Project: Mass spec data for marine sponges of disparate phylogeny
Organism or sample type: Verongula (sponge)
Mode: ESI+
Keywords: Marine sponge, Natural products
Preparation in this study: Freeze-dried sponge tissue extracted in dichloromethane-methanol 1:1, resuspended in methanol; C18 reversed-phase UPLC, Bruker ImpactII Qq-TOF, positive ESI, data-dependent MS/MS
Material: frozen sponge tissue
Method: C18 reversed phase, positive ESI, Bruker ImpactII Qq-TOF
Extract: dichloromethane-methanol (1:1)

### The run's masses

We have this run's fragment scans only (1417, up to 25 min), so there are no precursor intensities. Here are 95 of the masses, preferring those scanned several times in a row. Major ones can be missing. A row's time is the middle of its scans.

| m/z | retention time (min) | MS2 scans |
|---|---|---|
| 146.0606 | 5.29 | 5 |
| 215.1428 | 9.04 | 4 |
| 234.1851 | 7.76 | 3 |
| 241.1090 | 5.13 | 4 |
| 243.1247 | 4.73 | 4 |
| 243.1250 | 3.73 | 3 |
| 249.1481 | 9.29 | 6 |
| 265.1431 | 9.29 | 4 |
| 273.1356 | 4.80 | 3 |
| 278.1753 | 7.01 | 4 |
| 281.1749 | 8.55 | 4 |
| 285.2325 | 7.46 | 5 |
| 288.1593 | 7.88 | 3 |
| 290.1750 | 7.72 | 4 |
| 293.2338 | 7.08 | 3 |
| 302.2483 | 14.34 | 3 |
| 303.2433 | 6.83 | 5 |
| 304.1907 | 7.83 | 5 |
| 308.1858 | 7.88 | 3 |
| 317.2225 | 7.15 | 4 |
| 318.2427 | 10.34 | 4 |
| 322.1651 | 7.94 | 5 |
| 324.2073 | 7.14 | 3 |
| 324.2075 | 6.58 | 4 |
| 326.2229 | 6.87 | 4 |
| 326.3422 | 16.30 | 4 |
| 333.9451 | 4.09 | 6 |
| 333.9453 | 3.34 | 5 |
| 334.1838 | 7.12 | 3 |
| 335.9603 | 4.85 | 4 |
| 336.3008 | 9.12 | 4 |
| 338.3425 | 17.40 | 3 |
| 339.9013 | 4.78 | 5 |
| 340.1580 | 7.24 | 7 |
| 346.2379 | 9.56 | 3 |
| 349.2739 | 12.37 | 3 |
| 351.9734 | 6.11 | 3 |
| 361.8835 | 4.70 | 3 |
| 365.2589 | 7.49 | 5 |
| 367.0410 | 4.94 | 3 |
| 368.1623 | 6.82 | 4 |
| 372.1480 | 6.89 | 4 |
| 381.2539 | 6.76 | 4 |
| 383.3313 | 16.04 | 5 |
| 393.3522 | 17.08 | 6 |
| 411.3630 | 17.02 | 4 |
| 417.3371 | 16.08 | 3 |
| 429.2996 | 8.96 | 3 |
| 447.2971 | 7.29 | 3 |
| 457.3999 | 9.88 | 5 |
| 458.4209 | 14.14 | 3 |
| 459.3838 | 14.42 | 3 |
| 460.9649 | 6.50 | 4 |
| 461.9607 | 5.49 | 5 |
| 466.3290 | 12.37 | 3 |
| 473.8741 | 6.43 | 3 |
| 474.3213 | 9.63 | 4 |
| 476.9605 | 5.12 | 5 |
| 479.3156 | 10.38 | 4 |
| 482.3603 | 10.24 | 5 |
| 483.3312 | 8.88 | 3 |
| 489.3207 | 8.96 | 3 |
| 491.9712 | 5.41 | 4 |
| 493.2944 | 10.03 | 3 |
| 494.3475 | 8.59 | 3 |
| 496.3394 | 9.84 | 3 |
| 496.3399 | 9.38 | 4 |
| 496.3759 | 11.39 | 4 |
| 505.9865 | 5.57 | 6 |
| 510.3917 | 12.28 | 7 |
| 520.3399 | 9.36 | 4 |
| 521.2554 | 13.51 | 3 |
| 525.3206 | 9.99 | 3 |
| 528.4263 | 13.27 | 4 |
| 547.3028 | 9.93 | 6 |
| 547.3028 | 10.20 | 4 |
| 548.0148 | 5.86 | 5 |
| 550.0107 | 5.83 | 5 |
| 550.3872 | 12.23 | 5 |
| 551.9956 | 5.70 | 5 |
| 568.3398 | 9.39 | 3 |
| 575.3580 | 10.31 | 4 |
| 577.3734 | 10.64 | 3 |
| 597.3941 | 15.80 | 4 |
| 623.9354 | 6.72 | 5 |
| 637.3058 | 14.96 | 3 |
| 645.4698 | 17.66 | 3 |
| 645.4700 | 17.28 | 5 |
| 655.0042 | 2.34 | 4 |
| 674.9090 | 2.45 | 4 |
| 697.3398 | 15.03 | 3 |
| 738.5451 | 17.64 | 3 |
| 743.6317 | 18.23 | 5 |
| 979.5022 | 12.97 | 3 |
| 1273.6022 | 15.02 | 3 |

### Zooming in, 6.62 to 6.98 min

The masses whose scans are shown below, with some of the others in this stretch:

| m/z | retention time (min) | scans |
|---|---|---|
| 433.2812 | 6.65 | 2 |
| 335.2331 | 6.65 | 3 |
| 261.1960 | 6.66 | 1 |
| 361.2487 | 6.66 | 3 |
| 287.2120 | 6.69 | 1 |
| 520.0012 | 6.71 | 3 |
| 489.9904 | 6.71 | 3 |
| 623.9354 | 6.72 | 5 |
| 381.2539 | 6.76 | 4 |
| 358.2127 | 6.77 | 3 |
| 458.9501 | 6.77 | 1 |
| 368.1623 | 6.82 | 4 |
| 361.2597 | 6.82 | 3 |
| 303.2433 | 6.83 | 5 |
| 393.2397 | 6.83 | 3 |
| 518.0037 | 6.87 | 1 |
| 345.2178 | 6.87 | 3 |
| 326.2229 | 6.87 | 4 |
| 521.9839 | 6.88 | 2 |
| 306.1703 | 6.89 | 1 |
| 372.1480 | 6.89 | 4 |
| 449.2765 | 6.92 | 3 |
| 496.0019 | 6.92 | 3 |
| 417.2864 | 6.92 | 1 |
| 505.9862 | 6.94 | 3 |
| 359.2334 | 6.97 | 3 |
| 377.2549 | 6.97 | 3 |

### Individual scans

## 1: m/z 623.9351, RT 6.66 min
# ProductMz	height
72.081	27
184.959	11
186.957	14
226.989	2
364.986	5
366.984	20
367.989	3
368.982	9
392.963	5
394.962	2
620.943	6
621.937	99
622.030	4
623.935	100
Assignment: Likely inorganic or metal-containing ion.

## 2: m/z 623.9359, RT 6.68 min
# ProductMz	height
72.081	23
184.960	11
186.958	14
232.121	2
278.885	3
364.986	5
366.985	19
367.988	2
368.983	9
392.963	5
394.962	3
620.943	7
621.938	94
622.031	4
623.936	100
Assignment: Likely inorganic or metal-containing ion.

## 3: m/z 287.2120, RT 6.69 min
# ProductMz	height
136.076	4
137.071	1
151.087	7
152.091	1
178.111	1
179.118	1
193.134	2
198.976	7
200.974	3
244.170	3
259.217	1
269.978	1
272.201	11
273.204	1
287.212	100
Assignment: Tentative composition C18H27N2O+.

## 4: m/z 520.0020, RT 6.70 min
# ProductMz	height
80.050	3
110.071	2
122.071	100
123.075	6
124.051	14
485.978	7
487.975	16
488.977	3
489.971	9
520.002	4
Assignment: Mass differences fit CH4O to 487.975. Low-mass fragments fit 124.051 C5H6N3O+, 122.071 C6H8N3+.

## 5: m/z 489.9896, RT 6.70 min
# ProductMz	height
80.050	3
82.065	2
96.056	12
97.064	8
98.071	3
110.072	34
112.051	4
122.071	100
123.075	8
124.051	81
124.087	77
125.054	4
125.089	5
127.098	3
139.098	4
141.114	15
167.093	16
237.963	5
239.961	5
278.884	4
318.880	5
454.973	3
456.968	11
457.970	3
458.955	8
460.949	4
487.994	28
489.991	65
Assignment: Low-mass fragments fit 167.093 C7H11N4O+, 141.114 C6H13N4+, 124.087 C6H10N3+, 124.051 C5H6N3O+, 122.071 C6H8N3+, 110.072 C5H8N3+. Possible markers: 110.072 (histidine immonium).

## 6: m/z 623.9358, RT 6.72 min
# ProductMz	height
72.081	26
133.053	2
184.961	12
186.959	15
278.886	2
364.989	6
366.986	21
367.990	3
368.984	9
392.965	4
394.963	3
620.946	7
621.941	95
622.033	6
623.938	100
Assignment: Likely inorganic or metal-containing ion.

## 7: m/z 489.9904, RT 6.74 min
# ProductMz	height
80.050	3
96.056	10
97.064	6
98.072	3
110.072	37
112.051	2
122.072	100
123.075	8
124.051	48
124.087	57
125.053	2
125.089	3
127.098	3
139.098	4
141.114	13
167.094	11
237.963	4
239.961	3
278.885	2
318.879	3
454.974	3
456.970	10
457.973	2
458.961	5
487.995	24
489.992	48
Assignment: Low-mass fragments fit 124.087 C6H10N3+, 124.051 C5H6N3O+.

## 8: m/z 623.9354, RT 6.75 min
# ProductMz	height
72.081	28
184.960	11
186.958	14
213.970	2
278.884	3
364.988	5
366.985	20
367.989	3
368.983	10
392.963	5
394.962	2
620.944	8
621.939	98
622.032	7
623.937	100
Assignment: Likely inorganic or metal-containing ion.

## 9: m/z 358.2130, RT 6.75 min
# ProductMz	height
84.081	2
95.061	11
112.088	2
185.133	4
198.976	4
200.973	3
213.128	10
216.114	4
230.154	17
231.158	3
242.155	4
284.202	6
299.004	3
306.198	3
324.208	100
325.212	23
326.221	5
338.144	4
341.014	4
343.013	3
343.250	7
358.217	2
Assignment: Tentative composition C20H28N3O3+. A better scan would help confirm this.

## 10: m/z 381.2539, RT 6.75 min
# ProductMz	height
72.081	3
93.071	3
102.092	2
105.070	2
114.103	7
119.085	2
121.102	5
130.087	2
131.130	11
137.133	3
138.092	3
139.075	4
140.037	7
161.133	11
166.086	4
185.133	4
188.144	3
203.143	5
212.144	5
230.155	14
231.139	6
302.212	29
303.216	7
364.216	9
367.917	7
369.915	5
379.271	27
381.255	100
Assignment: Low-mass fragments fit 138.092 C8H12NO+, 131.130 C5H15N4+, 130.087 C6H12NO2+, 119.085 C9H11+, 105.070 C8H9+, 102.092 C5H12NO+.

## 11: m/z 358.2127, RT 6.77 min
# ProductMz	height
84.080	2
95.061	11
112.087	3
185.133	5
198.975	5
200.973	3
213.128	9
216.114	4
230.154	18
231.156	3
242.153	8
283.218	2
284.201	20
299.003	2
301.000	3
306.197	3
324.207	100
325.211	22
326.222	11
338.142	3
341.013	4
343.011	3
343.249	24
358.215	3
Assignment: Candidate ion formulas, none certain: C20H28N3O3+, score 0.56. Top candidate: [M+H]+ of C20H27N3O3. If C20H28N3O3+: fragments: 284.201 C19H26NO+, 242.153 C16H20NO+, 230.154 C15H20NO+, 213.128 C15H17O+, 185.133 C14H17+, 95.061 C5H7N2+.

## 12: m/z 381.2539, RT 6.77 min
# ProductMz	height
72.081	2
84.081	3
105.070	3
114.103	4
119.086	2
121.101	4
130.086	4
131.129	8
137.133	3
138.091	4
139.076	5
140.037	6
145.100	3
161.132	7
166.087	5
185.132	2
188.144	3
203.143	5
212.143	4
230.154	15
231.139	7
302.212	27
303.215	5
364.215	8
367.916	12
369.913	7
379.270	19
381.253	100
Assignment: Low-mass fragments fit 166.087 C9H12NO2+, 161.132 C12H17+, 139.076 C8H11O2+, 137.133 C10H17+, 131.129 C5H15N4+, 130.086 C6H12NO2+, 121.101 C9H13+, 119.086 C9H11+, 114.103 C5H12N3+, 105.070 C8H9+, 84.081 C5H10N+, 72.081 C4H10N+.

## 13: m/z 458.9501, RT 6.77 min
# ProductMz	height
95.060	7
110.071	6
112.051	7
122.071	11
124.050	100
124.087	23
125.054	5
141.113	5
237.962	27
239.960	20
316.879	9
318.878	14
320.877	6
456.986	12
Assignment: Low-mass fragments fit 141.113 C6H13N4+, 124.087 C6H10N3+, 124.050 C5H6N3O+, 122.071 C6H8N3+, 112.051 C4H6N3O+, 110.071 C5H8N3+, 95.060 C5H7N2+.

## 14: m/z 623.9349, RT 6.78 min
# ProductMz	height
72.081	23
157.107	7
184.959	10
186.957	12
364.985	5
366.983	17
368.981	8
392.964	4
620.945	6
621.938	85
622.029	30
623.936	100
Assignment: Likely inorganic or metal-containing ion.

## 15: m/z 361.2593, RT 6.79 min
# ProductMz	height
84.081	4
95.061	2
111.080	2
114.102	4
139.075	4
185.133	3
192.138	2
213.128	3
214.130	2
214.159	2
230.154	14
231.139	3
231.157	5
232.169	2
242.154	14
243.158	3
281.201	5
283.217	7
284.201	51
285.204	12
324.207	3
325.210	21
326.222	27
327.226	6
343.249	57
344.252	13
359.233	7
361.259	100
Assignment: Likely formula C20H32N4O2 ([M+H]+, ion C20H33N4O2+).
Candidates for C20H32N4O2 [M+H]+, with the chance of each:
- C=C1CCCC2(C)CC3(O)C(=C(C)C(=O)N3CCCCNC(=N)N)CC12 (in silico) (7%)
- CC1=CC2CC3(O)C(=CC(=O)N3CCCCNC(=N)N)C(C)(C)C2CC1 (in silico) (3%)
- other (90%)
Peak assignments:
- m/z 84.081 C5H10N+
- m/z 114.102 C5H12N3+
- m/z 139.075 C8H11O2+
- m/z 185.133 C14H17+
- m/z 213.128 C15H17O+
- m/z 230.154 C15H20NO+
- m/z 242.154 C16H20NO+
- m/z 281.201 C19H25N2+
- m/z 283.217 C19H27N2+
- m/z 284.201 C19H26NO+
- m/z 326.222 C20H28N3O+
- m/z 343.249 C20H31N4O+
- m/z 361.259 C20H33N4O2+ precursor

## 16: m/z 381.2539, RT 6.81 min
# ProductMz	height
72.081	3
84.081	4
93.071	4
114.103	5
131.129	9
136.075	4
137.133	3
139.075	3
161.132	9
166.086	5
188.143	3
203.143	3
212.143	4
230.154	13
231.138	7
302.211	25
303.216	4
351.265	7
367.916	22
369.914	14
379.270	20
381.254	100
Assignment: Low-mass fragments fit 137.133 C10H17+, 136.075 C8H10NO+, 131.129 C5H15N4+, 114.103 C5H12N3+, 84.081 C5H10N+, 72.081 C4H10N+. Possible markers: 136.075 (tyrosine immonium), 84.081 (lysine or pipecolate immonium).

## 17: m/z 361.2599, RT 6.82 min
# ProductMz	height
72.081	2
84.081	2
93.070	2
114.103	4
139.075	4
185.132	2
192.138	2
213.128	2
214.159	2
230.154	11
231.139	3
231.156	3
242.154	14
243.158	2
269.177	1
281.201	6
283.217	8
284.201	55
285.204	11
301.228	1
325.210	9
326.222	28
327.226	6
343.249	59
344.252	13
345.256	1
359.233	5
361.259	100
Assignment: Likely formula C20H32N4O2 ([M+H]+, ion C20H33N4O2+).
Candidates for C20H32N4O2 [M+H]+, with the chance of each:
- C=C1CCCC2(C)CC3(O)C(=C(C)C(=O)N3CCCCNC(=N)N)CC12 (in silico) (7%)
- CC1=CC2CC3(O)C(=CC(=O)N3CCCCNC(=N)N)C(C)(C)C2CC1 (in silico) (3%)
- other (90%)
Peak assignments:
- m/z 114.103 C5H12N3+
- m/z 139.075 C8H11O2+
- m/z 230.154 C15H20NO+
- m/z 231.139 C15H19O2+
- m/z 242.154 C16H20NO+
- m/z 281.201 C19H25N2+
- m/z 283.217 C19H27N2+
- m/z 284.201 C19H26NO+
- m/z 326.222 C20H28N3O+
- m/z 343.249 C20H31N4O+
- m/z 361.259 C20H33N4O2+ precursor

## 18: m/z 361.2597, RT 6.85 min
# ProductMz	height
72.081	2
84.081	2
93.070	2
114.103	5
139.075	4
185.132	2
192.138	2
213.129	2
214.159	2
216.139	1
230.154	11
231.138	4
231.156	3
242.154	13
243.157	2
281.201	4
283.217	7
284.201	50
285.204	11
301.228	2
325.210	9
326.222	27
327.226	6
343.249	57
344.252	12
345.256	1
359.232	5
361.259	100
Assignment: Likely formula C20H32N4O2 ([M+H]+, ion C20H33N4O2+).
Candidates for C20H32N4O2 [M+H]+, with the chance of each:
- C=C1CCCC2(C)CC3(O)C(=C(C)C(=O)N3CCCCNC(=N)N)CC12 (in silico) (7%)
- CC1=CC2CC3(O)C(=CC(=O)N3CCCCNC(=N)N)C(C)(C)C2CC1 (in silico) (3%)
- other (90%)
Peak assignments:
- m/z 114.103 C5H12N3+
- m/z 139.075 C8H11O2+
- m/z 230.154 C15H20NO+
- m/z 231.138 C15H19O2+
- m/z 242.154 C16H20NO+
- m/z 281.201 C19H25N2+
- m/z 283.217 C19H27N2+
- m/z 284.201 C19H26NO+
- m/z 326.222 C20H28N3O+
- m/z 343.249 C20H31N4O+
- m/z 361.259 C20H33N4O2+ precursor

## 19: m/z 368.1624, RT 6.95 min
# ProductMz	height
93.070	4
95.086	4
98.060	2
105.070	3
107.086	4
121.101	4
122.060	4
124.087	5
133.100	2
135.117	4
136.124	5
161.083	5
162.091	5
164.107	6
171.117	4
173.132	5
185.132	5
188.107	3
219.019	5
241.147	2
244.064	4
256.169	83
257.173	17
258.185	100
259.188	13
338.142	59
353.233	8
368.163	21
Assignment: Tentatively Trilostane, CC12CCC3C(CCC45OC4C(O)=C(C#N)CC35C)C1CCC2O (C20H27NO3, [M+K]+).
Peak assignments:
- m/z 121.101 C9H13+
- m/z 122.060 C7H8NO+
- m/z 162.091 C10H12NO+
- m/z 164.107 C10H14NO+
- m/z 173.132 C13H17+
- m/z 185.132 C14H17+
- m/z 256.169 C17H22NO+
- m/z 258.185 C17H24NO+
- m/z 368.163 C20H27KNO3+ precursor

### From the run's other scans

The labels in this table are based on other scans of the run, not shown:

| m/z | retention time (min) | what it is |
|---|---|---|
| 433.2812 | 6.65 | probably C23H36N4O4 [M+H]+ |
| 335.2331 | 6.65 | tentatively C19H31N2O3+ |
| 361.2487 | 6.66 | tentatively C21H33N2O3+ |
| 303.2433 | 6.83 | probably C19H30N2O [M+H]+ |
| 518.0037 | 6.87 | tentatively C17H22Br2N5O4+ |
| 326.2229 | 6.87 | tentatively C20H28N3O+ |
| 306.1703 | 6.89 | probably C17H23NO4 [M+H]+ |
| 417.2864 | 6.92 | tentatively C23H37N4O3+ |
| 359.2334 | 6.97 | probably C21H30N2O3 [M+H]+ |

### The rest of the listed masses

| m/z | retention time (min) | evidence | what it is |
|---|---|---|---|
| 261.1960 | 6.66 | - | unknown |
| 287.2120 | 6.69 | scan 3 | tentatively C18H27N2O+ |
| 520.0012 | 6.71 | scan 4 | unknown |
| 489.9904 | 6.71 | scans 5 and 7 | unknown |
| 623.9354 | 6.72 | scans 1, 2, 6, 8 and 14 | probably an inorganic or metal-containing ion |
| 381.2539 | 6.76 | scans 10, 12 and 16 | unknown |
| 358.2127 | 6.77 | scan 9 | tentatively C20H28N3O3+ |
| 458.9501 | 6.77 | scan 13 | unknown |
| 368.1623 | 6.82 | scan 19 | tentatively Trilostane, C20H27NO3 [M+K]+ |
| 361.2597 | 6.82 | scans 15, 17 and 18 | probably C20H32N4O2 [M+H]+ |
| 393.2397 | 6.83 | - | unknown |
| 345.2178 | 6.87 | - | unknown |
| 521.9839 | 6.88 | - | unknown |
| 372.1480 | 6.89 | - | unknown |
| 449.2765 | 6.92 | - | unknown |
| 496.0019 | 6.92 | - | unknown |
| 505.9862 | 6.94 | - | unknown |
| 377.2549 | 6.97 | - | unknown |